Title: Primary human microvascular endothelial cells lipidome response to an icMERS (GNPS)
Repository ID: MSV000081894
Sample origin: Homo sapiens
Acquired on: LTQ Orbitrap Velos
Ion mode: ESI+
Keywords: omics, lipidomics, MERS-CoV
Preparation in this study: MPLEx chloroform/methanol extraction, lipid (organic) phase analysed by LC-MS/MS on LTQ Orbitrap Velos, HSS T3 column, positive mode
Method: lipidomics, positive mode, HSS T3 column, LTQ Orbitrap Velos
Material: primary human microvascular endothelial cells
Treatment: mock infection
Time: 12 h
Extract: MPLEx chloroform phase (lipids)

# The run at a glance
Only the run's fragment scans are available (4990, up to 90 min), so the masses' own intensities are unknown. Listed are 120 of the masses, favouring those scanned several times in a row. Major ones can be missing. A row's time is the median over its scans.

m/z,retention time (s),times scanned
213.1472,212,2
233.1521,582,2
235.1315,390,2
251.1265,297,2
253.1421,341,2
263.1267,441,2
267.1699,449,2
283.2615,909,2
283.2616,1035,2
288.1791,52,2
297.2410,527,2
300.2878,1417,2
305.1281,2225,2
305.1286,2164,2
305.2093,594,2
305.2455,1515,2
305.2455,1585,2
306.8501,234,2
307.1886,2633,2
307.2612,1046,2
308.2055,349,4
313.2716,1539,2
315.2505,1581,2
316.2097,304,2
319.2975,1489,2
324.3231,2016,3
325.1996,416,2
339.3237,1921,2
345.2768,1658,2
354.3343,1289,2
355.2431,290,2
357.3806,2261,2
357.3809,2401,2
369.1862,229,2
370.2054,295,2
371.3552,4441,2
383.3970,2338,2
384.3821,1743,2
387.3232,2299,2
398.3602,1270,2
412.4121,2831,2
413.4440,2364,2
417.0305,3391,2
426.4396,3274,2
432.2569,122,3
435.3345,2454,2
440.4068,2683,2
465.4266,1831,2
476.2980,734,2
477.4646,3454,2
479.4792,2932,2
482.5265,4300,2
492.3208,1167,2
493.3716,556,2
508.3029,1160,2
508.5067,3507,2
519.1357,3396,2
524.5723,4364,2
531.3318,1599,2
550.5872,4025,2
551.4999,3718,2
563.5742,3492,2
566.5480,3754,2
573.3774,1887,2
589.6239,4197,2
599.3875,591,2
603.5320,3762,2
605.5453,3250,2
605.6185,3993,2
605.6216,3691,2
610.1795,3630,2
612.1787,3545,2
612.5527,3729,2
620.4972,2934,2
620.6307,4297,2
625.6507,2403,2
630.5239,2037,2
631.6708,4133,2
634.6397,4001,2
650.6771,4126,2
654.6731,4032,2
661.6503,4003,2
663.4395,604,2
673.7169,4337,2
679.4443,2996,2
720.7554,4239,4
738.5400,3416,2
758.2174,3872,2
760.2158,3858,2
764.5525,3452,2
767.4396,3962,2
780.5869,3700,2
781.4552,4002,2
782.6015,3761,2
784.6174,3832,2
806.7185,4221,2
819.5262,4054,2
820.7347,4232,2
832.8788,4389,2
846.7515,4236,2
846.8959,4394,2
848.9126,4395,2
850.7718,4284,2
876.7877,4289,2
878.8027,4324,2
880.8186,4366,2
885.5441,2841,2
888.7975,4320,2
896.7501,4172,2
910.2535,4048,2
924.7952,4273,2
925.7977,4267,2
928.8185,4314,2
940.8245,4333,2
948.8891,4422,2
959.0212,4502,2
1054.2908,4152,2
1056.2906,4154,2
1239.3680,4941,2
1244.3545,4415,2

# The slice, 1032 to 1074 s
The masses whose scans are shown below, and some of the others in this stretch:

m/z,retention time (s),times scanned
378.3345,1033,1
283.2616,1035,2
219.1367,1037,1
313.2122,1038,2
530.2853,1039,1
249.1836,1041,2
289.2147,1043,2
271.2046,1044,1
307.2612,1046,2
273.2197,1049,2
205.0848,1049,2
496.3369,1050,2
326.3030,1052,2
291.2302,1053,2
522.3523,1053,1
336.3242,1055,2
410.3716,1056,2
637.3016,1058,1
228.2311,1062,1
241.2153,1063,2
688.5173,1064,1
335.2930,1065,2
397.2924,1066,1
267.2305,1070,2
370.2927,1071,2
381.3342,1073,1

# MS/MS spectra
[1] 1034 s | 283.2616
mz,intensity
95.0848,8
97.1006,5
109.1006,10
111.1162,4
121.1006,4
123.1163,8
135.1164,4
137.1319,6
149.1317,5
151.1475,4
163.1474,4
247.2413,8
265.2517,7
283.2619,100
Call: Likely formula C18H34O2 ([M+H]+, ion C18H35O2+). Confidence 0.92.
Peak assignments:
95.0848 C7H11+
97.1006 C7H13+
109.1006 C8H13+
111.1162 C8H15+
121.1006 C9H13+
123.1163 C9H15+
135.1164 C10H15+
137.1319 C10H17+
149.1317 C11H17+
151.1475 C11H19+
247.2413 C18H31+
265.2517 C18H33O+
283.2619 precursor

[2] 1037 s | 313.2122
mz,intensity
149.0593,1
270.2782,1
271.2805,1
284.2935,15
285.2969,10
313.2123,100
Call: The ion is C19H30NaO2+. Another ion of the same compound would help confirm this.

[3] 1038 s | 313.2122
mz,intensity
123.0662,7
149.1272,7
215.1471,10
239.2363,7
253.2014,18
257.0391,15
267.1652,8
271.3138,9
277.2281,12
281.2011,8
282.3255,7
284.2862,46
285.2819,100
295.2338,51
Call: The ion is C19H30NaO2+. Another ion of the same compound would help confirm this.

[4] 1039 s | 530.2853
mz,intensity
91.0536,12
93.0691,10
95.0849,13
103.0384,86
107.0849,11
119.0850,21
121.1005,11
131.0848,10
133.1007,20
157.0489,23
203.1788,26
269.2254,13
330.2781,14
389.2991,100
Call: Likely formula C26H44NO8P ([M+H]+, ion C26H45NO8P+). Confidence 0.93. Likely class: Glycerophospholipids.
Peak assignments:
91.0536 C7H7+
93.0691 C7H9+
95.0849 C7H11+
103.0384 C4H7O3+
107.0849 C8H11+
119.0850 C9H11+
121.1005 C9H13+
131.0848 C10H11+
133.1007 C10H13+
157.0489 C7H9O4+
203.1788 C15H23+
269.2254 C20H29+
330.2781 C22H36NO+
Chance of each structure for C26H44NO8P [M+H]+:
CCCCCC=CCC=CCC=CCC=CCCCC(=O)OCC(COP(=O)(O)OCCN)OC=O (in silico) 7%
CCCCCC=CCC=CCC=CCC=CCCCC(=O)OC(COC=O)COP(=O)(O)OCCN (in silico) 6%
something else 87%

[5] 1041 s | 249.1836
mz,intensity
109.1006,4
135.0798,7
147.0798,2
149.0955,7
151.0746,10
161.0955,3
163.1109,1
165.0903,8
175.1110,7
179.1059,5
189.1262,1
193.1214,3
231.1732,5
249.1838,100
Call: Likely formula C16H24O2 ([M+H]+, ion C16H25O2+). Confidence 0.96.
Peak assignments:
109.1006 C8H13+
135.0798 C9H11O+
147.0798 C10H11O+
149.0955 C10H13O+
151.0746 C9H11O2+
161.0955 C11H13O+
163.1109 C11H15O+
165.0903 C10H13O2+
175.1110 C12H15O+
179.1059 C11H15O2+
189.1262 C13H17O+
193.1214 C12H17O2+
231.1732 C16H23O+
249.1838 precursor

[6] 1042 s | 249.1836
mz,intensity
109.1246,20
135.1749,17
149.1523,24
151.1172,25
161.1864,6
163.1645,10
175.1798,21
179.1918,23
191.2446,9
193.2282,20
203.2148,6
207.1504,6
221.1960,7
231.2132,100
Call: The ion is C16H25O2+. This scan alone may not settle the call. Much of the strong signal is not assigned to this ion.

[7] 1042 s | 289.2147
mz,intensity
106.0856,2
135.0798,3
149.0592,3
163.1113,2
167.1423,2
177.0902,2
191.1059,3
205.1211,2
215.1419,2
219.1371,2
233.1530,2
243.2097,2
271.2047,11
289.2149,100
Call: The ion is C19H29O2+. Confidence 0.99.
Peak assignments:
135.0798 C9H11O+
149.0592 C9H9O2+
163.1113 C11H15O+
167.1423 C11H19O+
177.0902 C11H13O2+
191.1059 C12H15O2+
205.1211 C13H17O2+
215.1419 C15H19O+
219.1371 C14H19O2+
233.1530 C15H21O2+
243.2097 C18H27+
271.2047 C19H27O+
289.2149 precursor

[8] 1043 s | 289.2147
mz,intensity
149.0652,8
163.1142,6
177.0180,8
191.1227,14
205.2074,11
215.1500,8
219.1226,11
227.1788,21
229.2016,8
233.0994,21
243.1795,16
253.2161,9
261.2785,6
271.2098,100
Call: Likely formula C19H28O2 ([M+H]+, ion C19H29O2+). Much of the strong signal is not assigned to this ion.

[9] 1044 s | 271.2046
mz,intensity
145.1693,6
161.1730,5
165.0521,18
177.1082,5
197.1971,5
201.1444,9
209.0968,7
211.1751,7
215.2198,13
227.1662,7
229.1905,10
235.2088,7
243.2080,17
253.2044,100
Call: Best ion formula, uncertain: C19H27O+. This scan alone may not settle the call. Much of the strong signal is not assigned to this ion.

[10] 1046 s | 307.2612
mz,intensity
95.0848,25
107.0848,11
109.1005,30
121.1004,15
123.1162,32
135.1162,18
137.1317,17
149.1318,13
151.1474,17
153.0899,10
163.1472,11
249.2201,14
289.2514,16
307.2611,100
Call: Likely formula C20H34O2 ([M+H]+, ion C20H35O2+). Confidence 0.85.
Peak assignments:
95.0848 C7H11+
107.0848 C8H11+
109.1005 C8H13+
121.1004 C9H13+
123.1162 C9H15+
135.1162 C10H15+
137.1317 C10H17+
149.1318 C11H17+
151.1474 C11H19+
153.0899 C9H13O2+
163.1472 C12H19+
249.2201 C17H29O+
289.2514 C20H33O+
307.2611 precursor

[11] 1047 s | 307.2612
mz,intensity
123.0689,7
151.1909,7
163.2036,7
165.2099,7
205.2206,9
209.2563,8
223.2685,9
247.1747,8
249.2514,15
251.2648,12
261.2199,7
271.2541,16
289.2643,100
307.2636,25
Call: The ion is C20H35O2+. This scan alone may not settle the call. Much of the strong signal is not assigned to this ion.

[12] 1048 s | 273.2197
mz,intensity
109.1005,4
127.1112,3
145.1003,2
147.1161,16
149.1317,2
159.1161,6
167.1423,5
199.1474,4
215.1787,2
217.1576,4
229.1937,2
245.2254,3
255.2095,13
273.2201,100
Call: The ion is C19H29O+. Confidence 1.00.
Peak assignments:
109.1005 C8H13+
127.1112 C8H15O+
145.1003 C11H13+
147.1161 C11H15+
149.1317 C11H17+
159.1161 C12H15+
167.1423 C11H19O+
199.1474 C15H19+
215.1787 C16H23+
217.1576 C15H21O+
229.1937 C17H25+
245.2254 C18H29+
255.2095 C19H27+
273.2201 precursor

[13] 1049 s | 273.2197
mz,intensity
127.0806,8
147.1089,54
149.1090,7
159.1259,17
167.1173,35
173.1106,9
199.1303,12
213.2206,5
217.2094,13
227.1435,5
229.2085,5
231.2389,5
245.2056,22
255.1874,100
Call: The ion is C19H29O+. This scan alone may not settle the call. Much of the strong signal is not assigned to this ion.

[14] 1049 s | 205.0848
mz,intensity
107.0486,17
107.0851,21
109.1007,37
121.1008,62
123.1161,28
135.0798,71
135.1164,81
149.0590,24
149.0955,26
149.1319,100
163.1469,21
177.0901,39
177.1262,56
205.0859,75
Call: The ion is C12H13O3+.

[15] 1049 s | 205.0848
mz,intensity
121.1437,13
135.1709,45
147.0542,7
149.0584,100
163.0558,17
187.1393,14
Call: Best ion formula, uncertain: C12H13O3+. Confidence 0.74.
Peak assignments:
149.0584 C9H9O2+

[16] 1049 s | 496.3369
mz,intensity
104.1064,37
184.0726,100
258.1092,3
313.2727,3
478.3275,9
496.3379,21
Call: Lipid: LPC 16:0 (C24H50NO7P, [M+H]+).
Peak assignments:
104.1064 C5H14NO+
184.0726 C5H15NO4P+
478.3275 C24H49NO6P+
496.3379 precursor

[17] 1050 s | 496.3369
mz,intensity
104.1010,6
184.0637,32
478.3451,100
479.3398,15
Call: Best ion formula, uncertain: C24H51NO7P+. May be an in-source fragment. Much of the strong signal is not assigned to this ion.

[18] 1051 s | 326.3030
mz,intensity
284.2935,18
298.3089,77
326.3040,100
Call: The ion is C20H40NO2+. Confidence 1.00.
Peak assignments:
284.2935 C18H38NO+
298.3089 C19H40NO+
326.3040 precursor

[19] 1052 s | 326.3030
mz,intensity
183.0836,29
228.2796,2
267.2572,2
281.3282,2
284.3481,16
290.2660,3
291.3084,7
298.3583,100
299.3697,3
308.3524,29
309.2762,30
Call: The ion is C20H40NO2+. Much of the strong signal is not assigned to this ion.

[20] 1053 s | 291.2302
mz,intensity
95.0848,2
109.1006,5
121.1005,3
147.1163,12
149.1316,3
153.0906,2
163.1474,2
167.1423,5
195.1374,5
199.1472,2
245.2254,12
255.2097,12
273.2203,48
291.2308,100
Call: Likely formula C19H30O2 ([M+H]+, ion C19H31O2+). Confidence 0.98.
Peak assignments:
95.0848 C7H11+
109.1006 C8H13+
121.1005 C9H13+
147.1163 C11H15+
149.1316 C11H17+
153.0906 C9H13O2+
163.1474 C12H19+
167.1423 C11H19O+
195.1374 C12H19O2+
245.2254 C18H29+
255.2097 C19H27+
273.2203 C19H29O+
291.2308 precursor

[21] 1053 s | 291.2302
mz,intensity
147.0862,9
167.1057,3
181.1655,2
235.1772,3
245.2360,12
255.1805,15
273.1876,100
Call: The ion is C19H31O2+. This scan alone may not settle the call. Much of the strong signal is not assigned to this ion.

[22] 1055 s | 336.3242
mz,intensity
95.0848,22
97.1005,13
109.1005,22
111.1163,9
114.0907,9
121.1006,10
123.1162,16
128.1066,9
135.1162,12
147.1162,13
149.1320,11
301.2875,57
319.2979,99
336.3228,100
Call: The ion is C22H42NO+. Confidence 0.99.
Peak assignments:
95.0848 C7H11+
97.1005 C7H13+
109.1005 C8H13+
111.1163 C8H15+
114.0907 C6H12NO+
121.1006 C9H13+
123.1162 C9H15+
128.1066 C7H14NO+
135.1162 C10H15+
147.1162 C11H15+
149.1320 C11H17+
301.2875 C22H37+
319.2979 C22H39O+
336.3228 precursor

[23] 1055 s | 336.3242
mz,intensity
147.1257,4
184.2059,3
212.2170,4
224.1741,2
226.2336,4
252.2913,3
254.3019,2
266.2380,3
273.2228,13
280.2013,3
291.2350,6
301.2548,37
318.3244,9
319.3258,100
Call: The ion is C22H42NO+. This scan alone may not settle the call.

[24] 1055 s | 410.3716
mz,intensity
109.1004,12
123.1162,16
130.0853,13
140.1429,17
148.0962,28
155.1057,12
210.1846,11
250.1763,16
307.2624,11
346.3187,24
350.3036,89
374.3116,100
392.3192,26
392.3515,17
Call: Low-mass fragments fit 155.1057 C9H15O2+, 148.0962 C6H14NO3+, 140.1429 C9H18N+, 123.1162 C9H15+, 109.1004 C8H13+.

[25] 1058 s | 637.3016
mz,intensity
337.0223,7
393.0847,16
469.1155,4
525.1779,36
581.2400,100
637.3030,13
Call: Formula candidates: C29H49O15+ 0.69. The first would be C29H48O15 as [M+H]+. Assuming C29H49O15+: peaks explained: 581.2400 C25H41O15+, 525.1779 C21H33O15+, 393.0847 C11H21O15+. Mass differences fit C4H8 to 581.2400.

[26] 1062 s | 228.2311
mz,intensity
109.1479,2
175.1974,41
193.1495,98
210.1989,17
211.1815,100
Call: Best ion formula, uncertain: C14H30NO+. This scan alone may not settle the call. Much of the strong signal is not assigned to this ion.

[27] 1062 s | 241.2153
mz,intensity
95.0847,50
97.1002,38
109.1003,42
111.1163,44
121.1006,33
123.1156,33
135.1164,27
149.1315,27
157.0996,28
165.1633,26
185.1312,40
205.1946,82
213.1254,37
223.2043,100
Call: Likely formula C15H28O2 ([M+H]+, ion C15H29O2+). Confidence 0.95.
Peak assignments:
95.0847 C7H11+
97.1002 C7H13+
109.1003 C8H13+
111.1163 C8H15+
121.1006 C9H13+
123.1156 C9H15+
165.1633 C12H21+
205.1946 C15H25+
223.2043 C15H27O+

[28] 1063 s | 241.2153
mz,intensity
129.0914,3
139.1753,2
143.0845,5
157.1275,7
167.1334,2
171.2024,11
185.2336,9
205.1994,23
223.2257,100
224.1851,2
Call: The ion is C15H29O2+. This scan alone may not settle the call. Much of the strong signal is not assigned to this ion.

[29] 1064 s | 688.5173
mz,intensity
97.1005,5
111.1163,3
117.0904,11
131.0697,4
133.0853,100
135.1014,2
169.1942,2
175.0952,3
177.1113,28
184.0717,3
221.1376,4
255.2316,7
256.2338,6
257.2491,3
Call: Tentatively CCCCCCCCCCCCOCCOCCOCCOCCOCCOCCOCCOCCOCCOCCOCCO or a related isomer (C34H70O12, [M+NH4]+). Confidence 0.69. Likely class: Organooxygen compounds.
Peak assignments:
97.1005 C7H13+
117.0904 C6H13O2+
131.0697 C6H11O3+
133.0853 C6H13O3+
177.1113 C8H17O4+
255.2316 C16H31O2+

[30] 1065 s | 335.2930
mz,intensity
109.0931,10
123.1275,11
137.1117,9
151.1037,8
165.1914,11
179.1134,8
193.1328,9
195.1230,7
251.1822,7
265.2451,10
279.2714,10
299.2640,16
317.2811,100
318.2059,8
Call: Formula candidates: C22H39O2+ 0.53.

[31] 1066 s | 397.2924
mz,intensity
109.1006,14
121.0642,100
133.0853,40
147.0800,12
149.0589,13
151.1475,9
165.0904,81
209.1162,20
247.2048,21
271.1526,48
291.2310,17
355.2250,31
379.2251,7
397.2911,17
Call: Tentatively nonoxynol 4, CCCCCCCCCc1ccc(OCCOCCOCCOCCO)cc1 or a related isomer (C23H40O5, [M+H]+). Confidence 0.51.
Peak assignments:
109.1006 C8H13+
121.0642 C8H9O+
147.0800 C10H11O+
149.0589 C9H9O2+
151.1475 C11H19+
165.0904 C10H13O2+
209.1162 C12H17O3+
247.2048 C17H27O+
271.1526 C14H23O5+
291.2310 C19H31O2+
397.2911 precursor
Chance of each structure for C23H40O5 [M+H]+:
nonoxynol 4, CCCCCCCCCc1ccc(OCCOCCOCCOCCO)cc1 8%
CCCCCCC(C)(C)c1ccc(OCCOCCOCCOCCO)cc1 6%
something else 86%

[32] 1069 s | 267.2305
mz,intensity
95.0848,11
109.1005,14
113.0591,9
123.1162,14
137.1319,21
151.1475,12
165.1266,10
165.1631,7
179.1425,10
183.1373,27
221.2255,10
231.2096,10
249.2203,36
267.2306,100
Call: Likely formula C17H30O2 ([M+H]+, ion C17H31O2+). Confidence 0.75.
Peak assignments:
95.0848 C7H11+
109.1005 C8H13+
113.0591 C6H9O2+
123.1162 C9H15+
137.1319 C10H17+
151.1475 C11H19+
165.1266 C11H17O+
165.1631 C12H21+
179.1425 C12H19O+
183.1373 C11H19O2+
221.2255 C16H29+
231.2096 C17H27+
249.2203 C17H29O+
267.2306 precursor
Chance of each structure for C17H30O2 [M+H]+:
4-dodecyl-2-methyl-2H-furan-5-one, CCCCCCCCCCCCC1=CC(C)OC1=O 22%
Capensifuranone, CCCC(C)CC(C)CC(C)C1OC(=O)C(C)=C1C 7%
2-heptyl-4-hexyl-2H-furan-5-one, CCCCCCCC1C=C(CCCCCC)C(=O)O1 6%
something else 65%

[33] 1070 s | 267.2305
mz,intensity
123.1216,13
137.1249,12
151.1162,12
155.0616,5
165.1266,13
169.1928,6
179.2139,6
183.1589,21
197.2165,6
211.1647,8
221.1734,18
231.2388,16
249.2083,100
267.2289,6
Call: The ion is C17H31O2+. This scan alone may not settle the call. Much of the strong signal is not assigned to this ion.

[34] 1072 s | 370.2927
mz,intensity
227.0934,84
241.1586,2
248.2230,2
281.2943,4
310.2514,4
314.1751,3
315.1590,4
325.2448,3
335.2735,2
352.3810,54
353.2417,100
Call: The ion is C21H40NO4+. This scan alone may not settle the call. Much of the strong signal is not assigned to this ion.

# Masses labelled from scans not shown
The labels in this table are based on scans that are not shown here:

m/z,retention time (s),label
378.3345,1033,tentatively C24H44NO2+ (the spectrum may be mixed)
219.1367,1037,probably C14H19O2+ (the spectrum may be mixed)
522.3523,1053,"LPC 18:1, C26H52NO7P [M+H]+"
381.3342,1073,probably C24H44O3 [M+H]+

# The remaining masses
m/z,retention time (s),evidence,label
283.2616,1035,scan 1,probably C18H34O2 [M+H]+
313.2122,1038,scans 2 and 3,probably C19H30NaO2+
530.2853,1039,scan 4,probably C26H44NO8P [M+H]+
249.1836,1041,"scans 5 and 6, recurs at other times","probably C16H24O2 [M+H]+ (perhaps background, or a peak's tail)"
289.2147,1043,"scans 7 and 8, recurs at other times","probably C19H28O2 [M+H]+ (the spectrum may be mixed) (perhaps background, or a peak's tail)"
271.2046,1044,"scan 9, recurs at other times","tentatively C19H27O+ (the spectrum may be mixed) (perhaps background, or a peak's tail)"
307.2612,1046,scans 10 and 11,probably C20H34O2 [M+H]+
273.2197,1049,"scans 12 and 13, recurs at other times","C19H29O+ (perhaps background, or a peak's tail)"
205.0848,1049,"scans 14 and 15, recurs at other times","probably C12H13O3+ (perhaps background, or a peak's tail)"
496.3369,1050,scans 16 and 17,"LPC 16:0, C24H50NO7P [M+H]+"
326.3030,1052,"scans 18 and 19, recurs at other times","C20H40NO2+ (perhaps background, or a peak's tail)"
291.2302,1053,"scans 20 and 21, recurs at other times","probably C19H30O2 [M+H]+ (perhaps background, or a peak's tail)"
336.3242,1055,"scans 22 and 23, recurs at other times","C22H42NO+ (perhaps background, or a peak's tail)"
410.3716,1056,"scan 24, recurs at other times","unknown (perhaps background, or a peak's tail)"
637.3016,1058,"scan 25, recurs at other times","unknown (perhaps background, or a peak's tail)"
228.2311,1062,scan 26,tentatively C14H30NO+ (the spectrum may be mixed)
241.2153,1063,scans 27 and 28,probably C15H28O2 [M+H]+
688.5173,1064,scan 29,"tentatively CCCCCCCCCCCCOCCOCCOCCOCCOCCOCCOCCOCCOCCOCCOCCO or an isomer, C34H70O12 [M+NH4]+, usually a lab contaminant"
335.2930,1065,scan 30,unknown
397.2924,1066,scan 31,"tentatively nonoxynol 4 or an isomer, C23H40O5 [M+H]+, usually a lab contaminant"
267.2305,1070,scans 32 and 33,probably C17H30O2 [M+H]+
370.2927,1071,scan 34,probably C21H40NO4+ (the spectrum may be mixed)